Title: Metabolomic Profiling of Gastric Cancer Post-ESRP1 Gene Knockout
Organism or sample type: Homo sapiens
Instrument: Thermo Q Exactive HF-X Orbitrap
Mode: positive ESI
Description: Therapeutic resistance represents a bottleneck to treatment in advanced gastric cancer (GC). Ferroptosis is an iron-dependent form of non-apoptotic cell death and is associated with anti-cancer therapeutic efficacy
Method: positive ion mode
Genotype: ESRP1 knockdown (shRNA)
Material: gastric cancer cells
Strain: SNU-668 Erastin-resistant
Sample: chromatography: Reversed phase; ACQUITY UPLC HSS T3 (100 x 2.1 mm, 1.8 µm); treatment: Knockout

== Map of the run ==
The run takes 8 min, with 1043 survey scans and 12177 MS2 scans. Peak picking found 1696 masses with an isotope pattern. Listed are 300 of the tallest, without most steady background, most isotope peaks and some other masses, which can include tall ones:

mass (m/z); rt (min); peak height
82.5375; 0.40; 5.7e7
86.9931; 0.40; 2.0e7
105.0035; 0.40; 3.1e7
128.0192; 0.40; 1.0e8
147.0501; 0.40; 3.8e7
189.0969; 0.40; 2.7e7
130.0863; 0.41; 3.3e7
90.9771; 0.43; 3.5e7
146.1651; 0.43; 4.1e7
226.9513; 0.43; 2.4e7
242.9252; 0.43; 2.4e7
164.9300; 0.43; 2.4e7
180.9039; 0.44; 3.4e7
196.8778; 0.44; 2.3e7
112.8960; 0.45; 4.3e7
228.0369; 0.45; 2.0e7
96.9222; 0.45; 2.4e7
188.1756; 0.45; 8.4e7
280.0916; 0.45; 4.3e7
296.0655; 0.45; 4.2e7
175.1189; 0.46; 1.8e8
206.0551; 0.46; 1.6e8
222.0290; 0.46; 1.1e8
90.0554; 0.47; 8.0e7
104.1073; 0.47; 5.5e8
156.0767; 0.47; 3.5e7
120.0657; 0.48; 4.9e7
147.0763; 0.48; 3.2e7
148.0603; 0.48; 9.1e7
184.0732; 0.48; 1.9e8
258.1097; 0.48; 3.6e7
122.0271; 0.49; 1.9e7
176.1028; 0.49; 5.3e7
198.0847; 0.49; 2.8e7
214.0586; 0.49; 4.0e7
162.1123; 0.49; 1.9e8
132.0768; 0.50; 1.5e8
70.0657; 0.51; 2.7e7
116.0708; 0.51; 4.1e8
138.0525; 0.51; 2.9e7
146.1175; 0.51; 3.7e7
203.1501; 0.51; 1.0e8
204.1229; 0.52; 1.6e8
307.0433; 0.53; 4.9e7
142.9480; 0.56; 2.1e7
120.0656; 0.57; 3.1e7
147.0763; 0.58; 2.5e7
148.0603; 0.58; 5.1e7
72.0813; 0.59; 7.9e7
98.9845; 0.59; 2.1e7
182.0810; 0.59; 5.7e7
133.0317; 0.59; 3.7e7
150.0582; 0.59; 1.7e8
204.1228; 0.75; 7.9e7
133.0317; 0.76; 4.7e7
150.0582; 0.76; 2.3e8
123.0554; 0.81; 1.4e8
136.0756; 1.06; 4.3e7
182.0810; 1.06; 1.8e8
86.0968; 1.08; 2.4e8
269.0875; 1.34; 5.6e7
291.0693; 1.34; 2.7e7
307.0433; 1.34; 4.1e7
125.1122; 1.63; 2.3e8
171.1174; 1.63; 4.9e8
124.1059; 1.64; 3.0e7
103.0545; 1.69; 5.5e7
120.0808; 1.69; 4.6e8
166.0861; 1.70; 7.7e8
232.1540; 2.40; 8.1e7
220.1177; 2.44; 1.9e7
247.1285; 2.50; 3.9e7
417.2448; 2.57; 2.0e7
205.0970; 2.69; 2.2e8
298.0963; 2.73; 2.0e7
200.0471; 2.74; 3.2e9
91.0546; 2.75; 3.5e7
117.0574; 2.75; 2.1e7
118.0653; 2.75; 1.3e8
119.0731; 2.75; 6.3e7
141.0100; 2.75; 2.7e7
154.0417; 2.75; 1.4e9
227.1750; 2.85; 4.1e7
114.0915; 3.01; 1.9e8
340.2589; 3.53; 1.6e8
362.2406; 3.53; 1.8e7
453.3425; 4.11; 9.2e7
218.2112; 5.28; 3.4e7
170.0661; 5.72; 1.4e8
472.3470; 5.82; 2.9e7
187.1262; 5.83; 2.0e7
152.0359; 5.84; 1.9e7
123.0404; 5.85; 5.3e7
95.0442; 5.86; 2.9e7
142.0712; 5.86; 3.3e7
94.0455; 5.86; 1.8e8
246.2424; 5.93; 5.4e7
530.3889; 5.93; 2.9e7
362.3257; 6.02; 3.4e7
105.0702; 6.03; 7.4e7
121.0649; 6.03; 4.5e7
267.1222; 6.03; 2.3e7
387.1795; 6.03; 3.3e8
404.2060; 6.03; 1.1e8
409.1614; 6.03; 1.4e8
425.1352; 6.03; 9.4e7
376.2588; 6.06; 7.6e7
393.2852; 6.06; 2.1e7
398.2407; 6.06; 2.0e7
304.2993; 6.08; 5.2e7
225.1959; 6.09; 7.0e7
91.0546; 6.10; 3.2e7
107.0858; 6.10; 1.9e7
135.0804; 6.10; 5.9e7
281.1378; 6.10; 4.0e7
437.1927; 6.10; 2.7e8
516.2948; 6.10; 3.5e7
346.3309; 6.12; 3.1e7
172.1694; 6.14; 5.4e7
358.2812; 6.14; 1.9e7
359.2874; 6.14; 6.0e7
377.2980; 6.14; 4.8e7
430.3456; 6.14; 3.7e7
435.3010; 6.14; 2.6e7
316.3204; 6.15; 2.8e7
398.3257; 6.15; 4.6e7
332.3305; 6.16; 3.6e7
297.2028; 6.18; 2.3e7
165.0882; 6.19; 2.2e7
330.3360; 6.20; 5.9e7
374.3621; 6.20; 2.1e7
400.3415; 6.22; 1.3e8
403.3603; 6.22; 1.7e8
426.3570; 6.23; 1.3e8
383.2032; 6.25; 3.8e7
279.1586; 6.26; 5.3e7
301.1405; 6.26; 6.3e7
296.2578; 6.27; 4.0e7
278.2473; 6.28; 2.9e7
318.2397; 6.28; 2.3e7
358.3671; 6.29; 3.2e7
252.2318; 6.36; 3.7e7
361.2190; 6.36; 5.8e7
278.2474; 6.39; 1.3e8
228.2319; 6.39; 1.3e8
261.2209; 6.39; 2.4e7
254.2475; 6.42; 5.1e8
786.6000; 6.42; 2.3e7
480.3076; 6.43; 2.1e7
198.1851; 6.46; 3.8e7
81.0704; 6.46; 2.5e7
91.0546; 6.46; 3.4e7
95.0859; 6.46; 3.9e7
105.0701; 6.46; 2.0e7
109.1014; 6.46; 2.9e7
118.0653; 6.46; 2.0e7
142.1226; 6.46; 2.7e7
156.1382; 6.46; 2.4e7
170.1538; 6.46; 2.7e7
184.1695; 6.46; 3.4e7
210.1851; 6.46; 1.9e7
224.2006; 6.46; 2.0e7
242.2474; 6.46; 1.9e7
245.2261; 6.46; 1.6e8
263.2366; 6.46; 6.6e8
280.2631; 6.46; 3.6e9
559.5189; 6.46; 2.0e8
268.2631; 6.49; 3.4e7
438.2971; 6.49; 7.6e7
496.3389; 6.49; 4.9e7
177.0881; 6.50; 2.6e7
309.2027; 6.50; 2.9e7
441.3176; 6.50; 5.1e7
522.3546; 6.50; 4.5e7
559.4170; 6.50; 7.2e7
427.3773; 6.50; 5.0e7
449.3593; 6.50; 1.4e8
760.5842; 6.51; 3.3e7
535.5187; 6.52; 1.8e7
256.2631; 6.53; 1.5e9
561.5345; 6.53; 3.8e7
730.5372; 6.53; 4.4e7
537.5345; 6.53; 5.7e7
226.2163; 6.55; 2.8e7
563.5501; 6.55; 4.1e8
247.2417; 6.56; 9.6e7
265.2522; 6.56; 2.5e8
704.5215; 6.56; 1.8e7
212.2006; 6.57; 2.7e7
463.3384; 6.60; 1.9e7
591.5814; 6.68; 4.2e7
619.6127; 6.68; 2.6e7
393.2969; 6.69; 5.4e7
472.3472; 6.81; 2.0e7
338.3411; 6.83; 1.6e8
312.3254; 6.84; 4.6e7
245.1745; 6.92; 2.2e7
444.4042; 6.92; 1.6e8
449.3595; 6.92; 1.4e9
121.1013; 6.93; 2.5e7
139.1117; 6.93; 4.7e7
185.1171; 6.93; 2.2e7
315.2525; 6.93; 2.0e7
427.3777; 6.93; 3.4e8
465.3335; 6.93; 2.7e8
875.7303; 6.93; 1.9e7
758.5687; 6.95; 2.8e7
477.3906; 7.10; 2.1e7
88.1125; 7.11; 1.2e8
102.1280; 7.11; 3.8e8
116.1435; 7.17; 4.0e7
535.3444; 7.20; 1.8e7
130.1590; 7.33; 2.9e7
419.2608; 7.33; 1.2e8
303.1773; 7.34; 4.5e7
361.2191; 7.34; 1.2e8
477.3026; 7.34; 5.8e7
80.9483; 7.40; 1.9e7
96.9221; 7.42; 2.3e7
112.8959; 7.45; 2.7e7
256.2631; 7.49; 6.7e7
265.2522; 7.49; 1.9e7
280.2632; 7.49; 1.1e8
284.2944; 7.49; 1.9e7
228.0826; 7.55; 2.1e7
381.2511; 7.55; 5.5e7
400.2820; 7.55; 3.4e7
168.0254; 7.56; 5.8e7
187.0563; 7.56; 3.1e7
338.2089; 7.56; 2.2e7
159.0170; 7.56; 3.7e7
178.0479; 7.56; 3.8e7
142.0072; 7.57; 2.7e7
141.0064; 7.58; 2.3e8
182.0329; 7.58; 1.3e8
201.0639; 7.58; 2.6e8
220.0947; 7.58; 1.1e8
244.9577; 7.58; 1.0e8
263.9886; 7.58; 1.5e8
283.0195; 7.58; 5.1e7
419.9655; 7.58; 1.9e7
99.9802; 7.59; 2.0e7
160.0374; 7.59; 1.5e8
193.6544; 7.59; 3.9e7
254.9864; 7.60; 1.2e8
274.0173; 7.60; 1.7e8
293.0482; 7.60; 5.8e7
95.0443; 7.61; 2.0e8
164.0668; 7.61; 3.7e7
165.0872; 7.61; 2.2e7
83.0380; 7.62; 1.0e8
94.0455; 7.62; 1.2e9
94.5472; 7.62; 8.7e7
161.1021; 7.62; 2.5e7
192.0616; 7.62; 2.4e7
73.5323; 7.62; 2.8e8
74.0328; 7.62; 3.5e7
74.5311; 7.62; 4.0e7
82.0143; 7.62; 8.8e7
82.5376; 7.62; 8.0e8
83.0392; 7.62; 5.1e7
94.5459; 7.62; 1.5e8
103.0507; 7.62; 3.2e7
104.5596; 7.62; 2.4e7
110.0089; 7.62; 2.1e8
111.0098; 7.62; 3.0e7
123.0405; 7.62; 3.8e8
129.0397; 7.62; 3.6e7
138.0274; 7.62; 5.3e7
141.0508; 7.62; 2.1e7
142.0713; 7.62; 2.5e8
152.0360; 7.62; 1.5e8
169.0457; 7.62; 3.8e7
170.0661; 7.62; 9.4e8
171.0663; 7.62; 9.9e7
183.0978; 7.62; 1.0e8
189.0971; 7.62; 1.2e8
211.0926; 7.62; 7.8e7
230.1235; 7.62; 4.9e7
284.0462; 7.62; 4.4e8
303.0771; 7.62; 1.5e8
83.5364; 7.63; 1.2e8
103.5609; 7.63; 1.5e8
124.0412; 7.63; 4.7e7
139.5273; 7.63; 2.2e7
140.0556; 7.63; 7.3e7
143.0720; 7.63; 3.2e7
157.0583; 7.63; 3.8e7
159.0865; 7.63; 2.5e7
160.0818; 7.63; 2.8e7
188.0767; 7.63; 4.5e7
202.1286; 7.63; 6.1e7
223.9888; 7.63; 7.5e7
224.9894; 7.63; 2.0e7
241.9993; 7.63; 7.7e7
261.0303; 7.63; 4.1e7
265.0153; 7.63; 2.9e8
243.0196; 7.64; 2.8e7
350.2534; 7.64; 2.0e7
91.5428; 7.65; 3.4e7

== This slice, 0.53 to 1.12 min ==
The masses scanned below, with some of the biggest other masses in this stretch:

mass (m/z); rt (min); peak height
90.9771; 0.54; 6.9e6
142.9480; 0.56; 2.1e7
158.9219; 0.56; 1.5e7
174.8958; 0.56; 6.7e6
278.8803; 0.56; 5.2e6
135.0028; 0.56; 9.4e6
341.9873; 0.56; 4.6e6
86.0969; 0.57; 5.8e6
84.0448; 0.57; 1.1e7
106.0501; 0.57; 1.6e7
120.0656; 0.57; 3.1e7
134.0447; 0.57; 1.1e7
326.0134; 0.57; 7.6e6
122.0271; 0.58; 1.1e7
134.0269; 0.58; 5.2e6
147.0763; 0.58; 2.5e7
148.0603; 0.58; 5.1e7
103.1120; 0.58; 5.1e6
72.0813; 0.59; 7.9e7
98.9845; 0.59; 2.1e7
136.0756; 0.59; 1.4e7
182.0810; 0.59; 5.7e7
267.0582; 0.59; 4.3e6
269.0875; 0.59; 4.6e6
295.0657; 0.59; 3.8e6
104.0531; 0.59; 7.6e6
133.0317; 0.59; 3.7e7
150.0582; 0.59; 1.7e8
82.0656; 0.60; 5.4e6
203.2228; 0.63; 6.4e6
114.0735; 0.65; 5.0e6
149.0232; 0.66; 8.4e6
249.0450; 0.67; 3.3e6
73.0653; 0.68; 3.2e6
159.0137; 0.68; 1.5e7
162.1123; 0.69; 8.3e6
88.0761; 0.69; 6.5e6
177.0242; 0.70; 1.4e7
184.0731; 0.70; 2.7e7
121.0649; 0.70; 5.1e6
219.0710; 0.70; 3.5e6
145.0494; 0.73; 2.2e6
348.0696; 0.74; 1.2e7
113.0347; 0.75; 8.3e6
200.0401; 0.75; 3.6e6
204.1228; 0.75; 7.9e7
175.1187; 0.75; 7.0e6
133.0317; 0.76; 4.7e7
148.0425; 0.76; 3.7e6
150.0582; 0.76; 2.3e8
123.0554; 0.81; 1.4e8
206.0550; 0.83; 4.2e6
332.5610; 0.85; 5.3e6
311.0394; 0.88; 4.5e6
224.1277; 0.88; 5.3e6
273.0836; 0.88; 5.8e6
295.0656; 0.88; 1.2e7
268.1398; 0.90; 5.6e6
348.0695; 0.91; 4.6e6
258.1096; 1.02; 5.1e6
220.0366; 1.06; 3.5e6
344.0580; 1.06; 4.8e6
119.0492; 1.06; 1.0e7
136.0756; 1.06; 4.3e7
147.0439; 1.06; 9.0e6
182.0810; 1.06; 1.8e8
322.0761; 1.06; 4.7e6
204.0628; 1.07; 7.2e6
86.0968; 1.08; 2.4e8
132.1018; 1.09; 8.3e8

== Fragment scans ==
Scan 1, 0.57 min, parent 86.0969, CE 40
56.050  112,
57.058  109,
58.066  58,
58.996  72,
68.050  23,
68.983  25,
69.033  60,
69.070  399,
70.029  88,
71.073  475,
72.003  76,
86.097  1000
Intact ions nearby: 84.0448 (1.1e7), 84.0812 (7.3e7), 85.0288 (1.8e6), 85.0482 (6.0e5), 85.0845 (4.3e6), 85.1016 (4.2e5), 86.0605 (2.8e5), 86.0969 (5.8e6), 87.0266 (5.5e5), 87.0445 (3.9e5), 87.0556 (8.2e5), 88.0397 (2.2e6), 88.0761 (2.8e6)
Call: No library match. No confident formula. Losses from the precursor: NH3 to 69.070, C2H4 to 58.066. Low-mass fragments fit 69.070 C5H9+, 56.050 C3H6N+.

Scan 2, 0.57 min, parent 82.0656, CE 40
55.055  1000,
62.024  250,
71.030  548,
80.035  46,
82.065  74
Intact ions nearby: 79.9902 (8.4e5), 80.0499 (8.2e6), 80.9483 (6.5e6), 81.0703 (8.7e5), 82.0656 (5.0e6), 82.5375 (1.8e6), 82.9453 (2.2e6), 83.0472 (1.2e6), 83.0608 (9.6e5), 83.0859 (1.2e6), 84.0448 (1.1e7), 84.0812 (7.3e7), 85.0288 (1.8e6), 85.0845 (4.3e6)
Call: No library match. No confident formula. Losses from the precursor: HCN to 55.055. Low-mass fragments fit 55.055 C4H7+.

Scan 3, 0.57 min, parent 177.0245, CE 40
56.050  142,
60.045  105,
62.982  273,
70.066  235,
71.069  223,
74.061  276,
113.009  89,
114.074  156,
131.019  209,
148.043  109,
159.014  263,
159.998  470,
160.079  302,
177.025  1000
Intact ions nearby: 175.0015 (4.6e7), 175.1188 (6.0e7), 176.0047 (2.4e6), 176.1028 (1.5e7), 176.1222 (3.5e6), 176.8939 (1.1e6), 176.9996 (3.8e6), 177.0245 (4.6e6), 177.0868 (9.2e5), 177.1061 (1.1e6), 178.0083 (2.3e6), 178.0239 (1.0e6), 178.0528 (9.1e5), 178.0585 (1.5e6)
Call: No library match. No confident formula. Losses from the precursor: NH3 to 159.998, H2O to 159.014, CH2O2 to 131.019. The spectrum may be mixed.

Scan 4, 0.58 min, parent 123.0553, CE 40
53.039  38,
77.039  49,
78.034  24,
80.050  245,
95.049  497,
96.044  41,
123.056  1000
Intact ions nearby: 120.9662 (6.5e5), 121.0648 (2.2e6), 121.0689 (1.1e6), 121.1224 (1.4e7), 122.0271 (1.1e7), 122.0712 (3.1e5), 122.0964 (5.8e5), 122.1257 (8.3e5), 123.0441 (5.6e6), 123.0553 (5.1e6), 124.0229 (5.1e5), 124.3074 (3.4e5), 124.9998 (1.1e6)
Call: The ion is C6H7N2O+. The spectrum may be mixed.

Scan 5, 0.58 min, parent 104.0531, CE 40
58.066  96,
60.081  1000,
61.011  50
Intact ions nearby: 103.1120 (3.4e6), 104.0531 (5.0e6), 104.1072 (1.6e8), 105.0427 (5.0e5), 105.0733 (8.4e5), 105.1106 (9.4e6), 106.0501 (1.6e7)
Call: Best ion formula, uncertain: C4H10NS+. Possibly formed in the source. The spectrum may be mixed.
Fragment ions:
- 61.011: C2H5S+ (C2H5N lost)
- 60.081: C3H10N+ (CS lost)
- 58.066: C3H8N+ (CH2S lost)

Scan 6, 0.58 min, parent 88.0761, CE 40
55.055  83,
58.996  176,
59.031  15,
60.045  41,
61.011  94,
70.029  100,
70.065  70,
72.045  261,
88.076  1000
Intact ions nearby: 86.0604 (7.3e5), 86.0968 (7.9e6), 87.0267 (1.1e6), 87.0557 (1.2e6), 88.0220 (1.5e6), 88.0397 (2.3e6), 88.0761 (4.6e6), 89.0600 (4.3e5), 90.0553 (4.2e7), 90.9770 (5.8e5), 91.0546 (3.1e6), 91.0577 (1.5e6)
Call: Ion C4H10NO+, likely [M+H]+ of C4H9NO; structure open.

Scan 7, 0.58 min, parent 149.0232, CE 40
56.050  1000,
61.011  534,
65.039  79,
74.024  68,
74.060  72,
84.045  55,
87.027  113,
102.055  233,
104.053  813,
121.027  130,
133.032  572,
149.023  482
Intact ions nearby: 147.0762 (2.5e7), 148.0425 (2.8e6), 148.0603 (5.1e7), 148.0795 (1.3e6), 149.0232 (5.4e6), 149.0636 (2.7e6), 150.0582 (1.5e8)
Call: Best ion formula, uncertain: C8H5O3+. Possibly formed in the source. Much of the strong signal is not assigned to this ion.

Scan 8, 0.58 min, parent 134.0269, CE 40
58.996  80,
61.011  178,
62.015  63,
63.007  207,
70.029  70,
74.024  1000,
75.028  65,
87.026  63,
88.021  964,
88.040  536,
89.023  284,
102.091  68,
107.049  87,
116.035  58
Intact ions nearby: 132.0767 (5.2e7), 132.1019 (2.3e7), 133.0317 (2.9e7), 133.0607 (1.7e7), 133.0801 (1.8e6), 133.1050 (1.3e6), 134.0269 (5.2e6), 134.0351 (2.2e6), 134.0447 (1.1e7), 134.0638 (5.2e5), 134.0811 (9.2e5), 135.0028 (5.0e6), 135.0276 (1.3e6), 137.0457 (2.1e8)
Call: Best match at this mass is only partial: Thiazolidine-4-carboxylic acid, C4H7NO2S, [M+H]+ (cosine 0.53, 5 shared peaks). No confident formula. Losses from the precursor: CH2O2 to 88.021. Low-mass fragments fit 88.040 C3H6NO2+, 74.024 C2H4NO2+, 70.029 C3H4NO+. The spectrum may be mixed.

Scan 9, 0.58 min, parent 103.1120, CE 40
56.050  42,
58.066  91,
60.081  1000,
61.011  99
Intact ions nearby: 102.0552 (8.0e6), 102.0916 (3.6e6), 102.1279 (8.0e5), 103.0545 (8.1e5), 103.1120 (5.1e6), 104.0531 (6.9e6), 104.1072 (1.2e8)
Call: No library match. No confident formula. Low-mass fragments fit 60.081 C3H10N+, 58.066 C3H8N+.

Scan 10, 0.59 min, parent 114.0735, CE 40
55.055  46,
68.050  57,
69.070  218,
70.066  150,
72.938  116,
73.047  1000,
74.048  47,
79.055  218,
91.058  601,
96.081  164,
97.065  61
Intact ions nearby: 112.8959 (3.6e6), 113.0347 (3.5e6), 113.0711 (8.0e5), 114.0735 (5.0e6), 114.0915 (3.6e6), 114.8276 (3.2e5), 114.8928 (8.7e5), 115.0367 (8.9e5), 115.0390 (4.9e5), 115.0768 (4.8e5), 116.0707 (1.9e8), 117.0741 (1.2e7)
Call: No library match. No confident formula.

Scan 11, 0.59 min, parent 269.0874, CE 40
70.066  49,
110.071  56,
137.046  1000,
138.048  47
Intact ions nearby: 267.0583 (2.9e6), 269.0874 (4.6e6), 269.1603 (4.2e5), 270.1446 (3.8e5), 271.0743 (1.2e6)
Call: Likely Inosine, O=c1nc[nH]c2c1ncn2C1OC(CO)C(O)C1O (C10H12N4O5, [M+H]+).
Possible structures for C10H12N4O5 [M+H]+ (probability):
- 0.88 Inosine, O=c1nc[nH]c2c1ncn2C1OC(CO)C(O)C1O
- 0.12 none of these
Fragment ions:
- 137.046: C5H5N4O+ (*n1cnc2c(=O)nc[nH]c21)
- 110.071: C5H8N3+
- 70.066: C4H8N+

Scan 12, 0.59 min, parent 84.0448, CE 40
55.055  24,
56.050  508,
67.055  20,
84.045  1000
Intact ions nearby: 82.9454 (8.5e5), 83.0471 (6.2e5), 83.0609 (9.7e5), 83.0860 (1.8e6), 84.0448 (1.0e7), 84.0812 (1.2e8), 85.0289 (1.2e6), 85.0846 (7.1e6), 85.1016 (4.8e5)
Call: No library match. No confident formula. Losses from the precursor: CO to 56.050. Low-mass fragments fit 56.050 C3H6N+. The spectrum may be mixed.

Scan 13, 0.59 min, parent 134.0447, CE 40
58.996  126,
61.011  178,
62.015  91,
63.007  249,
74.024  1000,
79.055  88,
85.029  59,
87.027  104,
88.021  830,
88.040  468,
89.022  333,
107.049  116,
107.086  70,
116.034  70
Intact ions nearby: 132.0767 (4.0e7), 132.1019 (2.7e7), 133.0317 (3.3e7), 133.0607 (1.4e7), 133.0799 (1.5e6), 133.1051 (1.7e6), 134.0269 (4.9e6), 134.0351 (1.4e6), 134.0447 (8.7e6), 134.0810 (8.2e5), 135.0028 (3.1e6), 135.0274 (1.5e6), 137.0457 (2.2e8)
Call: Likely Aspartic acid, NC(CC(=O)O)C(=O)O (C4H7NO4, [M+H]+). Class: Carboxylic acids and derivatives.
Possible structures for C4H7NO4 [M+H]+ (probability):
- 0.84 Aspartic acid, NC(CC(=O)O)C(=O)O
- 0.05 4,4-dihydroxyazetidine-2-carboxylic acid, O=C(O)C1CC(O)(O)N1
- 0.11 none of these
Fragment ions:
- 116.034: C4H6NO3+ (H2O lost)
- 88.040: C3H6NO2+ (CH2O2 lost)
- 74.024: C2H4NO2+ (C2H4O2 lost)
- 63.007: CH3O3+ (C3H5NO lost)

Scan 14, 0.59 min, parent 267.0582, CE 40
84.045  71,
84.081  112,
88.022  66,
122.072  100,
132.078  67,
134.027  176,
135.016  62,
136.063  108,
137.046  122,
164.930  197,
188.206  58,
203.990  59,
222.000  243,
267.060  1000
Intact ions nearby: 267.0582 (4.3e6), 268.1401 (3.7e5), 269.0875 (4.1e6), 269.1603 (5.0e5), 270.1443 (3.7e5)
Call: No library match. No confident formula. Losses from the precursor: C2H7N to 222.000, C5H8O4 to 135.016. Low-mass fragments fit 137.046 C5H5N4O+, 84.081 C5H10N+.

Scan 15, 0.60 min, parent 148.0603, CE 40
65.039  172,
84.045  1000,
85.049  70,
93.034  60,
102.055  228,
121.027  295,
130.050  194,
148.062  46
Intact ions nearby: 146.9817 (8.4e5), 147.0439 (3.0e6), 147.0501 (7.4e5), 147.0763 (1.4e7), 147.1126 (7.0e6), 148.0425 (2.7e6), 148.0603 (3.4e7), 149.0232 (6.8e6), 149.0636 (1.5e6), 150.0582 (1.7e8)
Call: Likely glutamic acid, NC(CCC(=O)O)C(=O)O (C5H9NO4, [M+H]+). Class: Carboxylic acids and derivatives.
Possible structures for C5H9NO4 [M+H]+ (probability):
- 0.89 glutamic acid, NC(CCC(=O)O)C(=O)O
- 0.11 none of these
Fragment ions:
- 148.062: C5H10NO4+ precursor
- 130.050: C5H8NO3+ (H2O lost)
- 102.055: C4H8NO2+ (CH2O2 lost)
- 84.045: C4H6NO+ (CH2O2 + H2O lost)

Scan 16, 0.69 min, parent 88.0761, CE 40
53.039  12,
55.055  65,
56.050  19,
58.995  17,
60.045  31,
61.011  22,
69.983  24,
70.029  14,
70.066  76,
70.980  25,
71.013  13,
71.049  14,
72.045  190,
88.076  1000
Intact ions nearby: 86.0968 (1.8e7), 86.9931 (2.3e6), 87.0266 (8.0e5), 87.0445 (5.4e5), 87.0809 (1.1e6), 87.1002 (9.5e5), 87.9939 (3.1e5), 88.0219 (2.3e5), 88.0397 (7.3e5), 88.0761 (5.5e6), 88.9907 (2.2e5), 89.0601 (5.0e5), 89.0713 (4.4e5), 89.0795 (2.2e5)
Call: The ion is C4H10NO+.
Possible structures for C4H9NO [M+H]+ (probability):
- 0.34 Isobutyramide, CC(C)C(N)=O
- 0.17 Dimethylacetamide, CC(=O)N(C)C
- 0.13 Butyramide, CCCC(N)=O
- 0.04 2-amino-2-methylcyclopropan-1-ol, CC1(N)CC1O
- 0.04 butanal oxime, CCCC=NO
- 0.28 none of these
Fragment ions:
- 88.076: C4H10NO+ precursor
- 72.045: C3H6NO+ (CH4 lost)
- 71.049: C4H7O+ (NH3 lost)
- 70.066: C4H8N+ (H2O lost)
- 60.045: C2H6NO+ (C2H4 lost)
- 56.050: C3H6N+ (CH4O lost)
- 53.039: C4H5+ (H2O + NH3 lost)

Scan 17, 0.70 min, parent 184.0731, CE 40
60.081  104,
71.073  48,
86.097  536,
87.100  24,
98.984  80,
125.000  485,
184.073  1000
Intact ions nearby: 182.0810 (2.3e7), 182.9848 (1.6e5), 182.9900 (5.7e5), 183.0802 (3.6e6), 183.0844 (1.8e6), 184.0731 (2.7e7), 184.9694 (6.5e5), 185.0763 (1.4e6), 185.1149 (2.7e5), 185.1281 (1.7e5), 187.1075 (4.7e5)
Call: The ion is C5H15NO4P+.
Possible structures for C5H14NO4P [M]+ (probability):
- 0.48 Phosphocholine, C[N+](C)(C)CCOP(=O)([O-])O
- 0.52 none of these
Fragment ions:
- 184.073: C5H15NO4P+ precursor
- 125.000: C2H6O4P+ (C3H9N lost)
- 98.984: H4O4P+ (C5H11N lost)
- 86.097: C5H12N+ (H3PO4 lost)
- 60.081: C3H10N+

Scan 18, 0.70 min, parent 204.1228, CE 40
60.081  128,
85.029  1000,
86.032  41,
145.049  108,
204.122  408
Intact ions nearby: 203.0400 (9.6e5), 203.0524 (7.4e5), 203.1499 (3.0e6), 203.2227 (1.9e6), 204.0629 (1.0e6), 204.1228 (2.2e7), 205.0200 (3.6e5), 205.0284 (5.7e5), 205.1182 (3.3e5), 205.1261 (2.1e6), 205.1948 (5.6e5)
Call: [M]+, C9H18NO4, CC(=O)OC(CC(=O)O)C[N+](C)(C)C, Acetylcarnitine [level 2] Shorthand CAR 2:0.
Fragment ions:
- 204.122: C9H18NO4+ precursor
- 145.049: C6H9O4+ (*CC(CC(=O)O)OC(C)=O)
- 85.029: C4H5O2+ acylcarnitine marker
- 60.081: C3H10N+ protonated trimethylamine

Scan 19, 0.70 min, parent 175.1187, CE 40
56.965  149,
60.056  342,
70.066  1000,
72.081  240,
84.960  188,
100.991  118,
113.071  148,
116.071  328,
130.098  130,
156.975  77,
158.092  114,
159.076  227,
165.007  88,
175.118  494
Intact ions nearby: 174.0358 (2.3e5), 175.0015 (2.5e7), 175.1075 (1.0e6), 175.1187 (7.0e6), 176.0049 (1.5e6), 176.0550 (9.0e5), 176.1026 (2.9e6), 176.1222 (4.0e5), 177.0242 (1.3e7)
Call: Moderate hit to Arginine, N=C(N)NCCCC(N)C(=O)O; C6H14N4O2 as [M+H]+. The formula is firmer than the structure. (Organic acids and derivatives > Carboxylic acids and derivatives).
Fragment ions:
- 175.118: C6H15N4O2+ precursor
- 158.092: C6H12N3O2+ (NH3 lost)
- 130.098: C5H12N3O+ (CH3NO lost)
- 116.071: C5H10NO2+ (CH5N3 lost)
- 72.081: C4H10N+
- 70.066: C4H8N+

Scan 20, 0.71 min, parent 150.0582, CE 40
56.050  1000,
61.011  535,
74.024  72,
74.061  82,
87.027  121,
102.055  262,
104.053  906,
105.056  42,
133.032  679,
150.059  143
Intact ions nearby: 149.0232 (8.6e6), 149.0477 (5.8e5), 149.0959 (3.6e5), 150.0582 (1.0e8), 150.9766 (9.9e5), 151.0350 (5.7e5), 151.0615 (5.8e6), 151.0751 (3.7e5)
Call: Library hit: Methionine; C5H11NO2S; [M+H]+; CSCCC(N)C(=O)O.
Fragment ions:
- 150.059: C5H12NO2S+ precursor
- 133.032: C5H9O2S+ (NH3 lost)
- 104.053: C4H10NS+ (CH2O2 lost)
- 102.055: C4H8NO2+ (CH4S lost)
- 87.027: C4H7S+ (CH5NO2 lost)
- 74.061: C3H8NO+ (C2H4OS lost)
- 74.024: C2H4NO2+ (C3H8S lost)
- 61.011: C2H5S+ (C3H7NO2 lost)
- 56.050: C3H6N+ (C2H6O2S lost)

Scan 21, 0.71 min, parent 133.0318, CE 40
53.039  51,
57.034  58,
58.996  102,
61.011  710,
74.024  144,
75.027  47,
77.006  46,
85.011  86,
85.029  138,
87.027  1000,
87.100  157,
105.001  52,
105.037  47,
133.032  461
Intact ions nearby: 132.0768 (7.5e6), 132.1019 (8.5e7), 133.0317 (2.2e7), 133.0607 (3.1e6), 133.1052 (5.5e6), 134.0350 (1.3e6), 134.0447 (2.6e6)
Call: Comes out with scan 20, and together they fit one molecule, C5H11NO2S, as [M+H]+ there and [M+H-NH3]+ here. So this ion is probably C5H9O2S+.
Fragment ions:
- 133.032: C5H9O2S+ precursor
- 105.037: C4H9OS+ (CO lost)
- 105.001: C3H5O2S+ (C2H4 lost)
- 87.027: C4H7S+ (CH2O2 lost)
- 85.029: C4H5O2+ (CH4S lost)
- 85.011: C4H5S+ (CH4O2 lost)
- 77.006: C2H5OS+ (C3H4O lost)
- 61.011: C2H5S+ (C3H4O2 lost)
- 58.996: C2H3S+ (C3H6O2 lost)
- 57.034: C3H5O+ (C2H4OS lost)
- 53.039: C4H5+ (CH4O2S lost)

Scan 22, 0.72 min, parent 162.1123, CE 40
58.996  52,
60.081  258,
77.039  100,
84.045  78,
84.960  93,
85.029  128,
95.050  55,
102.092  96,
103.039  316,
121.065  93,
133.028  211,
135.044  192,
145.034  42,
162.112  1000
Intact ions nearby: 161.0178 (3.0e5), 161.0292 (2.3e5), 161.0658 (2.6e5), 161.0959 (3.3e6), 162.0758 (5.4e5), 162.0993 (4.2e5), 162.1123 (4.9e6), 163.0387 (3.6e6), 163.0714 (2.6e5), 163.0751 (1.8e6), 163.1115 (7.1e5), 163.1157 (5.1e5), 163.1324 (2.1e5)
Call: The ion is C7H16NO3+. Class: Organonitrogen compounds.
Fragment ions:
- 162.112: C7H16NO3+ precursor
- 103.039: C4H7O3+ (C3H9N lost)
- 102.092: C5H12NO+ (C2H4O2 lost)
- 95.050: C6H7O+
- 85.029: C4H5O2+
- 84.045: C4H6NO+
- 77.039: C6H5+
- 60.081: C3H10N+

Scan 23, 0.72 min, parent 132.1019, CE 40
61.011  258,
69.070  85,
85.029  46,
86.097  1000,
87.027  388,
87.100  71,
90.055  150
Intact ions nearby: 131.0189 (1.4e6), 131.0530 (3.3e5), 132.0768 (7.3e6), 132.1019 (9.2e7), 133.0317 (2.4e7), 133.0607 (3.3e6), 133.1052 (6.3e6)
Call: Ion C6H14NO2+, likely [M+H]+ of C6H13NO2; structure open. Class: Carboxylic acids and derivatives.
Possible structures for C6H13NO2 [M+H]+ (probability):
- 0.28 Leucine, CC(C)CC(N)C(=O)O
- 0.13 Isoleucine, CCC(C)C(N)C(=O)O
- 0.03 Norleucine, CCCCC(N)C(=O)O
- 0.56 none of these
Fragment ions:
- 90.055: C3H8NO2+ (C3H6 lost)
- 86.097: C5H12N+ (CH2O2 lost)
- 69.070: C5H9+ (CH5NO2 lost)

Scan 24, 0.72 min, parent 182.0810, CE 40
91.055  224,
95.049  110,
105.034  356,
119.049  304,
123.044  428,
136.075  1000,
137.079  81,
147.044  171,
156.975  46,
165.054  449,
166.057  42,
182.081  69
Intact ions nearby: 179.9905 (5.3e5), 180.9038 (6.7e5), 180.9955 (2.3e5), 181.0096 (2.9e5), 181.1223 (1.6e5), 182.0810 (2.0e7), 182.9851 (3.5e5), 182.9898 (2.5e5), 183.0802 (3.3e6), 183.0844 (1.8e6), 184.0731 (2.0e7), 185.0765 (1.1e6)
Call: The ion is C9H12NO3+.
Fragment ions:
- 182.081: C9H12NO3+ precursor
- 165.054: C9H9O3+ (NH3 lost)
- 147.044: C9H7O2+ (H2O + NH3 lost)
- 136.075: C8H10NO+ (CH2O2 lost)
- 123.044: C7H7O2+ (C2H5NO lost)
- 119.049: C8H7O+ (CH5NO2 lost)
- 105.034: C7H5O+ (C2H7NO2 lost)
- 95.049: C6H7O+ (C3H5NO2 lost)
- 91.055: C7H7+ (C2H5NO3 lost)

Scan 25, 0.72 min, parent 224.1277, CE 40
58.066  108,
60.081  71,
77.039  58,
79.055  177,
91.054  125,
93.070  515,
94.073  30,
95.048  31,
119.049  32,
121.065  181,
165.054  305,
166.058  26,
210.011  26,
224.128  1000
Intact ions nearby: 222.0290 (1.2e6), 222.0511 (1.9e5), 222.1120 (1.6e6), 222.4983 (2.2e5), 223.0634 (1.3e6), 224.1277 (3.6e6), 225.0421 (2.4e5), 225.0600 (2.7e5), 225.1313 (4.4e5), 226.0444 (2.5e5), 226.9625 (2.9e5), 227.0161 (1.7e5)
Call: The ion is C12H18NO3+.
Possible structures for C12H18NO3 [M]+ (probability):
- 0.10 tyrosine betaine, C[N+](C)(C)C(Cc1ccc(O)cc1)C(=O)O
- 0.05 C[N+](C)(C)CC(OC(=O)O)c1ccccc1 (in silico)
- 0.85 none of these
Fragment ions:
- 224.128: C12H18NO3+ precursor
- 165.054: C9H9O3+ (C3H9N lost)
- 121.065: C8H9O+
- 119.049: C8H7O+
- 95.048: C6H7O+
- 93.070: C7H9+
- 91.054: C7H7+
- 79.055: C6H7+
- 77.039: C6H5+
- 60.081: C3H10N+
- 58.066: C3H8N+

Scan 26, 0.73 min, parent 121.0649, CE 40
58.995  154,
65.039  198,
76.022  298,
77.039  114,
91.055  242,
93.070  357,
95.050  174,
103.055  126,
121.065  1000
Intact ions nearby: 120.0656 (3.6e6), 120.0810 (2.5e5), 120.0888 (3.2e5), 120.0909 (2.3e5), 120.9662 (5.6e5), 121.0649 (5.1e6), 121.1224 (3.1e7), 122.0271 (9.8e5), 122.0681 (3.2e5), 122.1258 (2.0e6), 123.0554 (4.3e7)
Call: The ion is C8H9O+.
Fragment ions:
- 121.065: C8H9O+ precursor
- 103.055: C8H7+ (H2O lost)
- 95.050: C6H7O+ (C2H2 lost)
- 93.070: C7H9+ (CO lost)
- 91.055: C7H7+ (CH2O lost)
- 77.039: C6H5+ (C2H4O lost)
- 65.039: C5H5+ (C3H4O lost)

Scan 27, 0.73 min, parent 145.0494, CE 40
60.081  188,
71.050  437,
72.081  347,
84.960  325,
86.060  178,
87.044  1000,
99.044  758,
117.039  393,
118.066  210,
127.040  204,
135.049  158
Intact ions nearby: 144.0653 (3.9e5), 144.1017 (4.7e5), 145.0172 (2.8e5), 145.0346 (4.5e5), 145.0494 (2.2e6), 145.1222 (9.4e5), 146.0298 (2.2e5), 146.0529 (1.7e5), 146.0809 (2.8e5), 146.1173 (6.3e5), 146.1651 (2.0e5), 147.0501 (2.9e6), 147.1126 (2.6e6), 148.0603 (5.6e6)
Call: The ion is C6H9O4+.
Fragment ions:
- 127.040: C6H7O3+ (H2O lost)
- 99.044: C5H7O2+ (CH2O2 lost)
- 87.044: C4H7O2+ (C2H2O2 lost)
- 71.050: C4H7O+ (C2H2O3 lost)

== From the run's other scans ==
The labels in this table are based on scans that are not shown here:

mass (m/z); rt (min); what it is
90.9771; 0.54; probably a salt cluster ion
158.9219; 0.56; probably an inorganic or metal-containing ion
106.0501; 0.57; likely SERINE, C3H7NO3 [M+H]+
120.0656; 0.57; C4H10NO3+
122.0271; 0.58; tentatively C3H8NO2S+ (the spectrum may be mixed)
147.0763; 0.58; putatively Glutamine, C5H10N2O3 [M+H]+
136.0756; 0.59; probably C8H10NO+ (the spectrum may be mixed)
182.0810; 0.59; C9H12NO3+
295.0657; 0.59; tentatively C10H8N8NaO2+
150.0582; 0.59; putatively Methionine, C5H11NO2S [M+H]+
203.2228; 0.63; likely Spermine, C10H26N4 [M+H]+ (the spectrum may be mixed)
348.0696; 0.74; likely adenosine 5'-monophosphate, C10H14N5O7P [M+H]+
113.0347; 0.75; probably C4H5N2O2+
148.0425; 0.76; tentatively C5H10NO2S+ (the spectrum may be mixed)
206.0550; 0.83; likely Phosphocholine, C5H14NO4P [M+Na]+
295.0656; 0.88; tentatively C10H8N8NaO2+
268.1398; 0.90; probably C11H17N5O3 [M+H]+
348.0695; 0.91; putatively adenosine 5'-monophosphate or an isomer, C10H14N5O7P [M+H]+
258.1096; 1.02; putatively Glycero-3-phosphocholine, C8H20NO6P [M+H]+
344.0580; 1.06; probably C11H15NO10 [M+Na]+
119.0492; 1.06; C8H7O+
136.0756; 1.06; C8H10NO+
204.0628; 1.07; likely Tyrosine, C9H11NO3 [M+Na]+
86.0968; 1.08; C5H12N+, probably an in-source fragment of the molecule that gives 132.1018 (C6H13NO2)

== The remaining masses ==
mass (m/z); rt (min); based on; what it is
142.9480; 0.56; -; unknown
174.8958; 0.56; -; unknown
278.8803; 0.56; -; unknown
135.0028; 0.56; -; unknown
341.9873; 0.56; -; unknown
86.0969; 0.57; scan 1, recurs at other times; unknown (perhaps background, or a peak's tail)
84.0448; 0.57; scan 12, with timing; probably an in-source fragment of the molecule that gives 148.0603 (likely glutamic acid)
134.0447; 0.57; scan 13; likely Aspartic acid, C4H7NO4 [M+H]+
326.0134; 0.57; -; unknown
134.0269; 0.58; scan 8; unknown
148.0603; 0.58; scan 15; likely glutamic acid, C5H9NO4 [M+H]+
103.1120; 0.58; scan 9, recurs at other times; unknown (perhaps background, or a peak's tail)
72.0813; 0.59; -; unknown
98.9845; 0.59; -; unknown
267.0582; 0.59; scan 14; unknown
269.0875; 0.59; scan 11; likely Inosine, C10H12N4O5 [M+H]+
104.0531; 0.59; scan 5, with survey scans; probably an isotope peak of 102.0553, and not the ion that its scan alone suggests
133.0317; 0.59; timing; probably [M+H-NH3]+ of the molecule that gives 150.0582 (putatively Methionine)
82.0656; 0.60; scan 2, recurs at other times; unknown (perhaps background, or a peak's tail)
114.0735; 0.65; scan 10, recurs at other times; unknown (perhaps background, or a peak's tail)
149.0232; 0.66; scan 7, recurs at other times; tentatively C8H5O3+ (the spectrum may be mixed) (perhaps background, or a peak's tail)
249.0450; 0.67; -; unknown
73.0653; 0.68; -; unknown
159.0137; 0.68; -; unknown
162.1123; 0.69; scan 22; C7H16NO3+
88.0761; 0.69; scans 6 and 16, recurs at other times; probably C4H9NO [M+H]+ (perhaps background, or a peak's tail)
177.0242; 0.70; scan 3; unknown
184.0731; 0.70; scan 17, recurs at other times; C5H15NO4P+ (perhaps background, or a peak's tail)
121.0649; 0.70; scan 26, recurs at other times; C8H9O+ (perhaps background, or a peak's tail)
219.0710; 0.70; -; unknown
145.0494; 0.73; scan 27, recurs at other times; C6H9O4+ (perhaps background, or a peak's tail)
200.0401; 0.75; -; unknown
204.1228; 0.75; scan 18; putatively Acetylcarnitine, C9H18NO4 [M]+
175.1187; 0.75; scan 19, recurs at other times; tentatively Arginine or an isomer, C6H14N4O2 [M+H]+ (perhaps background, or a peak's tail)
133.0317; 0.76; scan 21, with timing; probably [M+H-NH3]+ of the molecule that gives 150.0582 (putatively Methionine)
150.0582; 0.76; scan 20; putatively Methionine, C5H11NO2S [M+H]+
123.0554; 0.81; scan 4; probably C6H7N2O+ (the spectrum may be mixed)
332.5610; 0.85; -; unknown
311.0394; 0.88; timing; probably [M+K]+ of the molecule that gives 295.0656 (tentatively C10H8N8O2)
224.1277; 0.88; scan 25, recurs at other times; C12H18NO3+ (perhaps background, or a peak's tail)
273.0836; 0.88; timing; probably [M+H]+ of the molecule that gives 295.0656 (tentatively C10H8N8O2)
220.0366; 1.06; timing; probably [M+K]+ of the molecule that gives 204.0628 (likely Tyrosine)
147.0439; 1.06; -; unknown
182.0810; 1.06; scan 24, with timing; probably [M+H]+ of the molecule that gives 204.0628 (likely Tyrosine)
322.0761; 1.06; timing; probably [M+H]+ of the molecule that gives 344.0580 (C11H15NO10)
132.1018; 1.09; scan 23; probably C6H13NO2 [M+H]+

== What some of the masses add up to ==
- At 0.58 min, 2 masses probably come from one molecule, likely glutamic acid (C5H9NO4): 148.0603 [M+H]+ and 84.0448 fragment.
- At 0.59 min, 2 masses probably come from one molecule, putatively Methionine (C5H11NO2S): 150.0582 [M+H]+ and 133.0317 [M+H-NH3]+.
- At 0.76 min, 2 masses probably come from one molecule, putatively Methionine (C5H11NO2S): 150.0582 [M+H]+ and 133.0317 [M+H-NH3]+.
- At 0.88 min, 3 masses probably come from one molecule, C10H8N8O2: 295.0656 [M+Na]+, 273.0836 [M+H]+ and 311.0394 [M+K]+.
- At 1.06 min, 2 masses probably come from one molecule, C11H15NO10: 344.0580 [M+Na]+ and 322.0761 [M+H]+.
- At 1.07 min, 3 masses probably come from one molecule, likely Tyrosine (C9H11NO3): 204.0628 [M+Na]+, 182.0810 [M+H]+ and 220.0366 [M+K]+.
- At 1.09 min, 2 masses probably come from one molecule, C6H13NO2: 132.1018 [M+H]+ and 86.0968 fragment.